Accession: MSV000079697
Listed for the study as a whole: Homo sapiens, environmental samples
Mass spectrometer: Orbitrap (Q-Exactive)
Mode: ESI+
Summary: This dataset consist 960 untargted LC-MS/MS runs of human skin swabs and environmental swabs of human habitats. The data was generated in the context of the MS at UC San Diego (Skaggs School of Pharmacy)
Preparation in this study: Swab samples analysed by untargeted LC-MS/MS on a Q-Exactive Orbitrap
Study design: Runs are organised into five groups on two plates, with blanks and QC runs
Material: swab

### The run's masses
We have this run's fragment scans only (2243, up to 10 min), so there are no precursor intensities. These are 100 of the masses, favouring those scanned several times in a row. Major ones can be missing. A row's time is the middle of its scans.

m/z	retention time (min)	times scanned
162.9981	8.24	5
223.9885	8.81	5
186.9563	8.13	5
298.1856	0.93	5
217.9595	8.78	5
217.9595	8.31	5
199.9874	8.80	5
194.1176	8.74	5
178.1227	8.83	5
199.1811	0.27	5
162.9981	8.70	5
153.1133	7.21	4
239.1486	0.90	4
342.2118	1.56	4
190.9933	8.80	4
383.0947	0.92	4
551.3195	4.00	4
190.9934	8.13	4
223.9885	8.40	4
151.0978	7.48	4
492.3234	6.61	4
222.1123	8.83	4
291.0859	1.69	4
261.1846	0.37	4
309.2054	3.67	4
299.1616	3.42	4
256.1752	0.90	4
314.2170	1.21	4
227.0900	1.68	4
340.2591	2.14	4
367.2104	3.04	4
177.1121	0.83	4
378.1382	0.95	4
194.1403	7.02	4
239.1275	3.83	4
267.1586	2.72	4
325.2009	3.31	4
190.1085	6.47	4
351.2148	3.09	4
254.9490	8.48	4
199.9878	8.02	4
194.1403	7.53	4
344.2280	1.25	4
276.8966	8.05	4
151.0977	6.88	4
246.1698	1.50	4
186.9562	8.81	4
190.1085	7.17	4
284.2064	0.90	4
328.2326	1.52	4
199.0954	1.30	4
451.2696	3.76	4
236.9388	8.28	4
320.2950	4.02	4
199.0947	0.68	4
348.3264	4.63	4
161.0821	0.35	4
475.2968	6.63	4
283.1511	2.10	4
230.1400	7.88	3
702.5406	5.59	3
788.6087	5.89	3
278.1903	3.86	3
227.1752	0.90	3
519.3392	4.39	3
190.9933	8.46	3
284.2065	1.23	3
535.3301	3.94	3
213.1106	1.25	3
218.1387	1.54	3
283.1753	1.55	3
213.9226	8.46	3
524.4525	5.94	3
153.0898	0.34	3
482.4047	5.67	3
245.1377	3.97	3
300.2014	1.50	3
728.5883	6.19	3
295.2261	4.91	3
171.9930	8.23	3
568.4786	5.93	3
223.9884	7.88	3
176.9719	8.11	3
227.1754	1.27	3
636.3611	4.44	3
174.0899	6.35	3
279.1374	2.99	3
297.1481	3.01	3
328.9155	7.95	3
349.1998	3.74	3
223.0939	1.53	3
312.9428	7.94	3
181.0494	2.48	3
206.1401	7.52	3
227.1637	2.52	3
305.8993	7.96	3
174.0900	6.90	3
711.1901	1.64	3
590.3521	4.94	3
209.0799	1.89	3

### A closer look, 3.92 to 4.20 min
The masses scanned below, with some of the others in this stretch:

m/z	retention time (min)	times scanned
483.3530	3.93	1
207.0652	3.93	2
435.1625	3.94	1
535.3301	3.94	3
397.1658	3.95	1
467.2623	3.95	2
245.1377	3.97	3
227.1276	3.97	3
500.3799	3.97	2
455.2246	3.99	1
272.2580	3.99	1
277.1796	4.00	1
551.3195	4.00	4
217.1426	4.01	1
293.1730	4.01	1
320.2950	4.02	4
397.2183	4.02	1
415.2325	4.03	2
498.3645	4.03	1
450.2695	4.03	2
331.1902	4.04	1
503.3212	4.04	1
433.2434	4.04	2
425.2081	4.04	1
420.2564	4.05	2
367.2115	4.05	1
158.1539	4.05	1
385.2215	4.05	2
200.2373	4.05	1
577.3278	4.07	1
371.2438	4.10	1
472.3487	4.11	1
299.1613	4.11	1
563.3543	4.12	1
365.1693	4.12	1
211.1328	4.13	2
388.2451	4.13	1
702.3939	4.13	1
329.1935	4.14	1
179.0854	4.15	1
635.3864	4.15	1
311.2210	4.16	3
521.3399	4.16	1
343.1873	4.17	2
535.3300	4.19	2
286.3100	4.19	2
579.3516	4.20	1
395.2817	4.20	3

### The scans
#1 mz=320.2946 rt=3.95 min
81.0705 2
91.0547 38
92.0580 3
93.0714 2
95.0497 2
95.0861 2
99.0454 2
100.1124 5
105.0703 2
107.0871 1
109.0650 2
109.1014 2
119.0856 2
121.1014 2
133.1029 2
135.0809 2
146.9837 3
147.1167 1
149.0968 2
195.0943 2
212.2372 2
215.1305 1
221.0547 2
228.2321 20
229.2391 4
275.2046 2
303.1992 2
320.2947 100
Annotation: Tentative composition C21H38NO+. Confidence 0.68.
Peaks:
  320.2947: C21H38NO+ precursor
  228.2321: C14H30NO+ loss of C7H8
  212.2372: C14H30N+
  149.0968: C10H13O+
  135.0809: C9H11O+
  121.1014: C9H13+
  119.0856: C9H11+
  109.1014: C8H13+
  109.0650: C7H9O+
  105.0703: C8H9+
  100.1124: C6H14N+
  95.0861: C7H11+
  95.0497: C6H7O+
  91.0547: C7H7+
  81.0705: C6H9+
Ranked candidates for C21H38NO [M]+:
  0.31 benzyl-(12-hydroxydodecyl)-dimethylazanium, C[N+](C)(CCCCCCCCCCCCO)Cc1ccccc1
  0.06 CC[N+](CC)(CCCCCCCCCCO)Cc1ccccc1 (in silico)
  0.63 not listed

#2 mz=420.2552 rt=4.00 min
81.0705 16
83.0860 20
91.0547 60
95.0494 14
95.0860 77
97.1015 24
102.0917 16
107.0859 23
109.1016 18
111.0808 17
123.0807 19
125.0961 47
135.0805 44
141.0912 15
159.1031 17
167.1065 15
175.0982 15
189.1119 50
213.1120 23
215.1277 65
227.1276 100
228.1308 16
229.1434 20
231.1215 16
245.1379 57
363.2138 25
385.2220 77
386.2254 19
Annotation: By mass alone: 141.0912 C8H13O2+, 135.0805 C9H11O+, 125.0961 C8H13O+, 123.0807 C8H11O+, 111.0808 C7H11O+, 109.1016 C8H13+, 107.0859 C8H11+, 102.0917 C5H12NO+, 97.1015 C7H13+, 95.0860 C7H11+, 95.0494 C6H7O+, 91.0547 C7H7+, 83.0860 C6H11+, 81.0705 C6H9+. Commonly read as 91.0547 (benzyl or tropylium), though other structures fit.

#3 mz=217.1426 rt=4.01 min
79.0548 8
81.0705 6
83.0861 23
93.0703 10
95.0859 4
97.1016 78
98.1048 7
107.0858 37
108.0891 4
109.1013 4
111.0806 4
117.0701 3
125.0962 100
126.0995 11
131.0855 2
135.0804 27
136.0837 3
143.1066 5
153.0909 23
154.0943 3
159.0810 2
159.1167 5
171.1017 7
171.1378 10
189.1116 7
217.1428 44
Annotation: Tentatively azelaic acid monoethyl ester, CCOC(=O)CCCCCCCC(=O)O (C11H20O4, [M+H]+). Confidence 0.55.
Peaks:
  217.1428: C11H21O4+ precursor
  189.1116: C9H17O4+ loss of C2H4
  171.1378: C10H19O2+ loss of CH2O2
  171.1017: C9H15O3+ loss of C2H6O
  153.0909: C9H13O2+
  143.1066: C8H15O2+ loss of C3H6O2
  135.0804: C9H11O+
  125.0962: C8H13O+ loss of C3H8O3
  107.0858: C8H11+
  97.1016: C7H13+
  93.0703: C7H9+
  83.0861: C6H11+
  81.0705: C6H9+
  79.0548: C6H7+
Ranked candidates for C11H20O4 [M+H]+:
  0.55 azelaic acid monoethyl ester, CCOC(=O)CCCCCCCC(=O)O
  0.03 Undecanedioic acid, O=C(O)CCCCCCCCCC(=O)O
  0.42 not listed

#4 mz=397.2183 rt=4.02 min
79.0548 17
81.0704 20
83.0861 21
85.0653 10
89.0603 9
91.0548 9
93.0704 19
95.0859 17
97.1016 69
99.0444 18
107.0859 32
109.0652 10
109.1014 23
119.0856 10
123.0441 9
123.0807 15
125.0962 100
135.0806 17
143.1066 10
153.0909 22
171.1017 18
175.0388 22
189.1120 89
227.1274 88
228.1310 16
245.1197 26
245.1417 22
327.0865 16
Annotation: By mass alone: 171.1017 C9H15O3+, 143.1066 C8H15O2+, 135.0806 C9H11O+, 125.0962 C8H13O+, 123.0807 C8H11O+, 123.0441 C7H7O2+, 119.0856 C9H11+, 109.1014 C8H13+, 109.0652 C7H9O+, 107.0859 C8H11+, 99.0444 C5H7O2+, 97.1016 C7H13+, 95.0859 C7H11+, 93.0704 C7H9+, 91.0548 C7H7+, 89.0603 C4H9O2+, 85.0653 C5H9O+, 83.0861 C6H11+, 81.0704 C6H9+, 79.0548 C6H7+.

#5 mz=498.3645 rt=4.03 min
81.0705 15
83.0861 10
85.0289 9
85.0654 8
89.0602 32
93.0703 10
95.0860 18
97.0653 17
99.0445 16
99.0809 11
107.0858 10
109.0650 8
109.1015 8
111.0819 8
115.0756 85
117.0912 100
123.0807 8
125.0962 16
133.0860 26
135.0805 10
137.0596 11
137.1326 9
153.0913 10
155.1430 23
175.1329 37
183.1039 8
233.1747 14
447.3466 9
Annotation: Tentative composition C24H52NO9+. Confidence 0.76.
Peaks:
  233.1747: C12H25O4+
  175.1329: C9H19O3+
  155.1430: C10H19O+
  153.0913: C9H13O2+
  137.1326: C10H17+
  137.0596: C8H9O2+
  135.0805: C9H11O+
  125.0962: C8H13O+
  123.0807: C8H11O+
  117.0912: C6H13O2+
  115.0756: C6H11O2+
  109.1015: C8H13+
  109.0650: C7H9O+
  107.0858: C8H11+
  99.0809: C6H11O+
  99.0445: C5H7O2+
  97.0653: C6H9O+
  95.0860: C7H11+
  93.0703: C7H9+
  89.0602: C4H9O2+
  85.0654: C5H9O+
  85.0289: C4H5O2+
  83.0861: C6H11+
  81.0705: C6H9+

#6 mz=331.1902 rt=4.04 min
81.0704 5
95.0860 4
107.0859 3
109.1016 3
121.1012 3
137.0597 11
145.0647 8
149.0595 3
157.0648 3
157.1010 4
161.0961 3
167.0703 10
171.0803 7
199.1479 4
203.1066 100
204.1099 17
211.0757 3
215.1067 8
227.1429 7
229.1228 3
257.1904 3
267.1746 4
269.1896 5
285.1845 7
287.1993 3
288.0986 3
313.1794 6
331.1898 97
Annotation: Tentatively 15-Hydroxy-7-oxodehydroabietic acid, CC(C)(O)c1ccc2c(c1)C(=O)CC1C(C)(C(=O)O)CCCC21C (C20H26O4, [M+H]+). Confidence 0.60. Likely class: Prenol lipids.
Peaks:
  331.1898: C20H27O4+ precursor
  313.1794: C20H25O3+ loss of H2O
  285.1845: C19H25O2+ loss of CH2O2
  269.1896: C19H25O+ loss of CH2O3
  267.1746: C19H23O+ loss of CH2O2 + H2O
  227.1429: C16H19O+
  215.1067: C14H15O2+
  203.1066: C13H15O2+
  171.0803: C12H11O+
  167.0703: C9H11O3+
  157.1010: C12H13+
  145.0647: C10H9O+
  137.0597: C8H9O2+
  81.0704: C6H9+
Ranked candidates for C20H26O4 [M+H]+:
  0.60 15-Hydroxy-7-oxodehydroabietic acid, CC(C)(O)c1ccc2c(c1)C(=O)CC1C(C)(C(=O)O)CCCC21C
  0.40 not listed

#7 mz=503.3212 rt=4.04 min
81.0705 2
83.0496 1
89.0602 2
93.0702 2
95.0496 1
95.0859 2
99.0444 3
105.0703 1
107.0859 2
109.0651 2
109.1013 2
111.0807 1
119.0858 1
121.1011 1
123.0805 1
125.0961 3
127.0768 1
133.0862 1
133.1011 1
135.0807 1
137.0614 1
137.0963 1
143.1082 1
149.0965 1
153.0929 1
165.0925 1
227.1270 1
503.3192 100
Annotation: Tentative composition C24H48NaO9+. This ion alone may not settle the call. Confidence 0.54.
Peaks:
  503.3192: C24H48NaO9+ precursor
  227.1270: C12H19O4+
  149.0965: C10H13O+
  137.0963: C9H13O+
  135.0807: C9H11O+
  125.0961: C8H13O+
  123.0805: C8H11O+
  121.1011: C9H13+
  119.0858: C9H11+
  111.0807: C7H11O+
  109.1013: C8H13+
  109.0651: C7H9O+
  107.0859: C8H11+
  105.0703: C8H9+
  99.0444: C5H7O2+
  95.0859: C7H11+
  95.0496: C6H7O+
  93.0702: C7H9+
  89.0602: C4H9O2+
  83.0496: C5H7O+
  81.0705: C6H9+

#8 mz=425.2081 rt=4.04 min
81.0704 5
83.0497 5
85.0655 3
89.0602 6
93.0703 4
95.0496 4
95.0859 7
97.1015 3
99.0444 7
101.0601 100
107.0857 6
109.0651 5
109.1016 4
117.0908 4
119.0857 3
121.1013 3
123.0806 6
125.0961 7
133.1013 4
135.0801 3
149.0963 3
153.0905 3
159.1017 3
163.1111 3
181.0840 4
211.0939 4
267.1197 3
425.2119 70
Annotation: By mass alone: 125.0961 C8H13O+, 123.0806 C8H11O+, 109.0651 C7H9O+, 107.0857 C8H11+, 101.0601 C5H9O2+, 99.0444 C5H7O2+, 95.0859 C7H11+, 89.0602 C4H9O2+, 83.0497 C5H7O+. Ranked ion formulas (unconfirmed): C27H30NaO3+ 0.09.

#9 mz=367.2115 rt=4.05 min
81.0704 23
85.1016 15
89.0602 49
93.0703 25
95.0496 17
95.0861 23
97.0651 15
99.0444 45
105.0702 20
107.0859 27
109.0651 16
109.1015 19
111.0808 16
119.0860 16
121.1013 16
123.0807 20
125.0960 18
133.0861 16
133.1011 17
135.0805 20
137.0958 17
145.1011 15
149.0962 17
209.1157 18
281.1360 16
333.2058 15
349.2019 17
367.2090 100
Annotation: Mass differences fit H2O to 349.2019. Ranked ion formulas (unconfirmed): C20H31O6+ 0.88. If C20H31O6+: fragments: 349.2019 C20H29O5+, 149.0962 C10H13O+, 145.1011 C11H13+, 137.0958 C9H13O+, 135.0805 C9H11O+, 125.0960 C8H13O+, 123.0807 C8H11O+, 121.1013 C9H13+, 119.0860 C9H11+, 111.0808 C7H11O+, 109.1015 C8H13+, 109.0651 C7H9O+, 107.0859 C8H11+, 105.0702 C8H9+, 99.0444 C5H7O2+, 97.0651 C6H9O+, 95.0861 C7H11+, 95.0496 C6H7O+, 93.0703 C7H9+, 89.0602 C4H9O2+, 85.1016 C6H13+, 81.0704 C6H9+.

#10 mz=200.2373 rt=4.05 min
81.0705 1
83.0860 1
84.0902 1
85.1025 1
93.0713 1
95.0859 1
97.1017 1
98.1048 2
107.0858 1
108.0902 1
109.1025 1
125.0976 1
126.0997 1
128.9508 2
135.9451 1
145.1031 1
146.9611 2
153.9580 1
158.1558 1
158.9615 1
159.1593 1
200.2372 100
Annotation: Tentative composition C13H30N+. May be an in-source fragment.

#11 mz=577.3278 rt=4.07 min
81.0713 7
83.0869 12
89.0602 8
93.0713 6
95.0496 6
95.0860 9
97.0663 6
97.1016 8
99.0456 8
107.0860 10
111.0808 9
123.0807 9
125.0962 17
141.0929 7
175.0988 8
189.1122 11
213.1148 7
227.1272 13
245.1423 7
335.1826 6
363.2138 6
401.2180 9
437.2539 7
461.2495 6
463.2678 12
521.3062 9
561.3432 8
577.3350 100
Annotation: By mass alone: 125.0962 C8H13O+, 123.0807 C8H11O+, 111.0808 C7H11O+, 107.0860 C8H11+, 97.1016 C7H13+, 95.0860 C7H11+, 95.0496 C6H7O+, 89.0602 C4H9O2+. Commonly read as 89.0602 (polyethylene glycol unit), though other structures fit.

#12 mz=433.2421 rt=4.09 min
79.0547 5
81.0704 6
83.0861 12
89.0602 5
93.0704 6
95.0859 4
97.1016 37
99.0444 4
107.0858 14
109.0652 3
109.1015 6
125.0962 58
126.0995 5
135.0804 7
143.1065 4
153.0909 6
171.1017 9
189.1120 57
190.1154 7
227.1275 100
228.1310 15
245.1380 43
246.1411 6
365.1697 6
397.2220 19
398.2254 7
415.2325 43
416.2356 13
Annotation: Reads as magnesium adduct ion (MgC18H39N3O5S+). Confidence 0.54.

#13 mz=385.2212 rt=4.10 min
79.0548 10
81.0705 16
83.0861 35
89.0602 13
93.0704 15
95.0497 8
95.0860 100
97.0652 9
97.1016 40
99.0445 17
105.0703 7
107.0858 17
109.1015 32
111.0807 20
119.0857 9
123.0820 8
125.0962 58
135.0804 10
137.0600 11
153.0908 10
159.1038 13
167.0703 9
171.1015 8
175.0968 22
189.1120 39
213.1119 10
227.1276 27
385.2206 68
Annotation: Tentative composition C20H33O7+. This ion alone may not settle the call. Confidence 0.80.
Peaks:
  385.2206: C20H33O7+ precursor
  227.1276: C12H19O4+
  213.1119: C11H17O4+
  189.1120: C9H17O4+
  175.0968: C8H15O4+
  171.1015: C9H15O3+
  167.0703: C9H11O3+
  153.0908: C9H13O2+
  137.0600: C8H9O2+
  135.0804: C9H11O+
  125.0962: C8H13O+
  119.0857: C9H11+
  111.0807: C7H11O+
  109.1015: C8H13+
  107.0858: C8H11+
  105.0703: C8H9+
  99.0445: C5H7O2+
  97.1016: C7H13+
  97.0652: C6H9O+
  95.0860: C7H11+
  95.0497: C6H7O+
  93.0704: C7H9+
  89.0602: C4H9O2+
  83.0861: C6H11+
  81.0705: C6H9+
  79.0548: C6H7+

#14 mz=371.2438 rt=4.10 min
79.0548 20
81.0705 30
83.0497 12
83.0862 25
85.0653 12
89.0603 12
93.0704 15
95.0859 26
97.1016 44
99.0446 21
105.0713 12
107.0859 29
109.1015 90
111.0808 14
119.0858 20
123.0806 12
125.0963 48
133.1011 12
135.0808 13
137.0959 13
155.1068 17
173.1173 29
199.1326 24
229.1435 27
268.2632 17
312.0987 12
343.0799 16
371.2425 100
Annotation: Tentative composition C20H35O6+. This scan alone may not settle the call. Confidence 0.68.
Peaks:
  371.2425: C20H35O6+ precursor
  229.1435: C12H21O4+
  199.1326: C11H19O3+
  173.1173: C9H17O3+
  155.1068: C9H15O2+
  137.0959: C9H13O+
  135.0808: C9H11O+
  125.0963: C8H13O+
  123.0806: C8H11O+
  119.0858: C9H11+
  111.0808: C7H11O+
  109.1015: C8H13+
  107.0859: C8H11+
  99.0446: C5H7O2+
  97.1016: C7H13+
  95.0859: C7H11+
  93.0704: C7H9+
  89.0603: C4H9O2+
  85.0653: C5H9O+
  83.0862: C6H11+
  83.0497: C5H7O+
  81.0705: C6H9+
  79.0548: C6H7+

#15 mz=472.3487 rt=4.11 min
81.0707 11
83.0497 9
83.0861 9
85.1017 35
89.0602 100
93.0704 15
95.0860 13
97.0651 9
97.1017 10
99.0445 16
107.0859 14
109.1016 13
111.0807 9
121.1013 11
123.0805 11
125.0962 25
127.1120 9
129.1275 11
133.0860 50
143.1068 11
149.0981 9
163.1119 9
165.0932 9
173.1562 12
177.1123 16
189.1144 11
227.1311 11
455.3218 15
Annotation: C22H50NO9+; most likely C22H46O9 as [M+NH4]+. No structure assigned. Confidence 0.81.
Peaks:
  455.3218: C22H47O9+ loss of NH3
  189.1144: C12H15NO+•
  177.1123: C8H17O4+
  163.1119: C11H15O+
  143.1068: C8H15O2+
  129.1275: C8H17O+
  127.1120: C8H15O+
  125.0962: C8H13O+
  123.0805: C8H11O+
  121.1013: C9H13+
  111.0807: C7H11O+
  109.1016: C8H13+
  107.0859: C8H11+
  99.0445: C5H7O2+
  97.1017: C7H13+
  97.0651: C6H9O+
  95.0860: C7H11+
  93.0704: C7H9+
  89.0602: C4H9O2+
  85.1017: C6H13+
  83.0861: C6H11+
  83.0497: C5H7O+
  81.0707: C6H9+
Ranked candidates for C22H46O9 [M+NH4]+:
  0.18 CCCCCCOCCOCCOCCOCCOCCOCCOCCOCCO
  0.08 CCC(C)CCOCCOCCOCCOCCOCCOCCOCCOCCO
  0.74 not listed

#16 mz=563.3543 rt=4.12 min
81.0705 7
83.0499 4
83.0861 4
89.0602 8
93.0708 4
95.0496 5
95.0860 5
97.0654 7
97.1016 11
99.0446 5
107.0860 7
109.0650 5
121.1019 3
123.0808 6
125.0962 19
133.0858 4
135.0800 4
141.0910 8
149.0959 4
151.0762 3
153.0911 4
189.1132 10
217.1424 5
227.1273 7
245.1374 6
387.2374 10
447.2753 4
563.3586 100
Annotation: Tentative composition C30H52NaO8+. This ion alone may not settle the call. Confidence 0.82.
Peaks:
  563.3586: C30H52NaO8+ precursor
  245.1374: C12H21O5+
  227.1273: C12H19O4+
  189.1132: C9H17O4+
  153.0911: C9H13O2+
  151.0762: C9H11O2+
  149.0959: C10H13O+
  141.0910: C8H13O2+
  135.0800: C9H11O+
  125.0962: C8H13O+
  123.0808: C8H11O+
  121.1019: C9H13+
  109.0650: C7H9O+
  107.0860: C8H11+
  99.0446: C5H7O2+
  97.1016: C7H13+
  97.0654: C6H9O+
  95.0860: C7H11+
  95.0496: C6H7O+
  93.0708: C7H9+
  83.0861: C6H11+
  83.0499: C5H7O+
  81.0705: C6H9+

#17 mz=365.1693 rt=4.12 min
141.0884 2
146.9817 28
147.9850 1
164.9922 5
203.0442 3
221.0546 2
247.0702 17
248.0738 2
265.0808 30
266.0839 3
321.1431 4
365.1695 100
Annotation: Likely bis(2-butoxyethyl) 2-hydroxyethyl phosphate, CCCCOCCOP(=O)(OCCO)OCCOCCCC (C14H31O7P, [M+Na]+). Confidence 0.74. Likely class: Organic phosphoric acids and derivatives.
Peaks:
  365.1695: C14H31NaO7P+ precursor
  321.1431: C12H27NaO6P+ loss of C2H4O
  265.0808: C8H19NaO6P+
  247.0702: C8H17NaO5P+
  221.0546: C6H15NaO5P+
  203.0442: C6H13NaO4P+
  164.9922: C2H7NaO5P+
  146.9817: C2H5NaO4P+
  141.0884: C6H14NaO2+
Ranked candidates for C14H31O7P [M+Na]+:
  0.74 bis(2-butoxyethyl) 2-hydroxyethyl phosphate, CCCCOCCOP(=O)(OCCO)OCCOCCCC
  0.26 not listed

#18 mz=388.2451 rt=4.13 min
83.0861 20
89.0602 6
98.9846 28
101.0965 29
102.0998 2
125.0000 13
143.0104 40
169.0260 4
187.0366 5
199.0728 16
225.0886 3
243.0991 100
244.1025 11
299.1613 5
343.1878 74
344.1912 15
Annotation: C16H39NO7P+; most likely C16H35O7P as [M+NH4]+. No structure assigned. Confidence 0.84. Likely class: Organic phosphoric acids and derivatives.
Peaks:
  343.1878: C14H32O7P+ loss of C2H7N
  299.1613: C12H28O6P+ loss of C4H11NO
  243.0991: C8H20O6P+
  199.0728: C6H16O5P+
  187.0366: C4H12O6P+
  143.0104: C2H8O5P+
  125.0000: C2H6O4P+
  101.0965: C6H13O+
  98.9846: H4O4P+
  89.0602: C4H9O2+
  83.0861: C6H11+
Ranked candidates for C16H35O7P [M+NH4]+:
  0.10 CCCCOCCOP(=O)(OCCOCC)OCCOCCCC (in silico)
  0.90 not listed

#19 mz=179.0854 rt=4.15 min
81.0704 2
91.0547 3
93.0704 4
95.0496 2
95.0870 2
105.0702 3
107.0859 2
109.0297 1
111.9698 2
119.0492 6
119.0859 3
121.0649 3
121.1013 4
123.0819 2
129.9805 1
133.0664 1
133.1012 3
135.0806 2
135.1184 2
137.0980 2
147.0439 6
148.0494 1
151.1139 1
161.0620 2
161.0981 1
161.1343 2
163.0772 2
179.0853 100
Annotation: By mass alone: 105.0702 C8H9+, 91.0547 C7H7+. Commonly read as 91.0547 (benzyl or tropylium), though other structures fit.

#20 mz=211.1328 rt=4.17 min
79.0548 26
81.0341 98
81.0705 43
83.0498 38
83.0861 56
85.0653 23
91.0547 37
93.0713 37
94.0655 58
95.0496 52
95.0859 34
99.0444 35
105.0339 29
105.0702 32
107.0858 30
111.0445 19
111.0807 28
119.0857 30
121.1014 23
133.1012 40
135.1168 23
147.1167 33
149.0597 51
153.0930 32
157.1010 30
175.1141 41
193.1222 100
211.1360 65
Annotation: Mass differences fit H2O to 193.1222, 3 H2O to 157.1010, CH2O2 + H2O to 147.1167. By mass alone: 147.1167 C11H15+, 135.1168 C10H15+, 121.1014 C9H13+, 119.0857 C9H11+, 111.0807 C7H11O+, 111.0445 C6H7O2+, 107.0858 C8H11+, 105.0702 C8H9+, 99.0444 C5H7O2+, 95.0859 C7H11+, 95.0496 C6H7O+, 91.0547 C7H7+, 85.0653 C5H9O+, 83.0861 C6H11+, 83.0498 C5H7O+, 81.0705 C6H9+, 81.0341 C5H5O+, 79.0548 C6H7+. Commonly read as 91.0547 (benzyl or tropylium), though other structures fit.

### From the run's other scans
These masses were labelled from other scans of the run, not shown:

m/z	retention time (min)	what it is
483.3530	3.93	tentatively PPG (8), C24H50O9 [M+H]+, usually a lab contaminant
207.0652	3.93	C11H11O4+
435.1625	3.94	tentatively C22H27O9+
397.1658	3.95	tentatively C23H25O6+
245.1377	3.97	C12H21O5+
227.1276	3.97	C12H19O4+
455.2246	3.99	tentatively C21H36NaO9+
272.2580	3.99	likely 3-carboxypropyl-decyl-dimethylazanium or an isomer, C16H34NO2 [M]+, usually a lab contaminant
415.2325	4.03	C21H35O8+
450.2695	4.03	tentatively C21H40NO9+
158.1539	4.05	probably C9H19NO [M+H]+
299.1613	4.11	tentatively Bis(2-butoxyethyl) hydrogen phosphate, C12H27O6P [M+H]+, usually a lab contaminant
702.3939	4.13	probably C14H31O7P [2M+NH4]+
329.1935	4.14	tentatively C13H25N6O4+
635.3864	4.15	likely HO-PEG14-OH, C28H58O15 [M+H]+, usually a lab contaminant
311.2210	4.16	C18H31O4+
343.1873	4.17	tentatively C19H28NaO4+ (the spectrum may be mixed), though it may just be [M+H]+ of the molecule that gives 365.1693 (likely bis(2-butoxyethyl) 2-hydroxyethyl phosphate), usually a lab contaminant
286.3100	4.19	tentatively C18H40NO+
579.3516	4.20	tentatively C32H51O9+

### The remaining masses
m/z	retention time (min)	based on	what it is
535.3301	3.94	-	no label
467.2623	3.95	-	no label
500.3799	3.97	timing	probably [M+NH4]+ of the molecule that gives 483.3530 (tentatively PPG (8)), usually a lab contaminant
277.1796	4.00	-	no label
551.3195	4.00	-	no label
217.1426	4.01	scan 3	tentatively azelaic acid monoethyl ester, C11H20O4 [M+H]+
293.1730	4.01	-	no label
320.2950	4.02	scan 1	tentatively C21H38NO+
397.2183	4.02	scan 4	no label
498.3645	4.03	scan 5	tentatively C24H52NO9+
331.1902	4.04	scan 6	tentatively 15-Hydroxy-7-oxodehydroabietic acid, C20H26O4 [M+H]+
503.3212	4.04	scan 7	tentatively C24H48NaO9+
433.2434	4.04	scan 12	probably a magnesium adduct ion
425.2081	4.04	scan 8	no label
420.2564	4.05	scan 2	no label
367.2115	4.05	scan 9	no label
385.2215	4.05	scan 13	tentatively C20H33O7+
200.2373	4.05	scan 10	tentatively C13H30N+
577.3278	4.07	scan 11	no label
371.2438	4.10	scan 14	tentatively C20H35O6+
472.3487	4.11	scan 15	probably C22H46O9 [M+NH4]+
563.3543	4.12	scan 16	tentatively C30H52NaO8+
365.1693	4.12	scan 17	likely bis(2-butoxyethyl) 2-hydroxyethyl phosphate, C14H31O7P [M+Na]+, usually a lab contaminant
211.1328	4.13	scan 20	no label
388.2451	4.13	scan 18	probably C16H35O7P [M+NH4]+
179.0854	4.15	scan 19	no label
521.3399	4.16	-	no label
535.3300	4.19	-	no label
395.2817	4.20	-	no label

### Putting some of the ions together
- At 3.93 min, 2 masses probably come from one molecule, tentatively PPG (8) (C24H50O9), usually a lab contaminant: 483.3530 [M+H]+ and 500.3799 [M+NH4]+.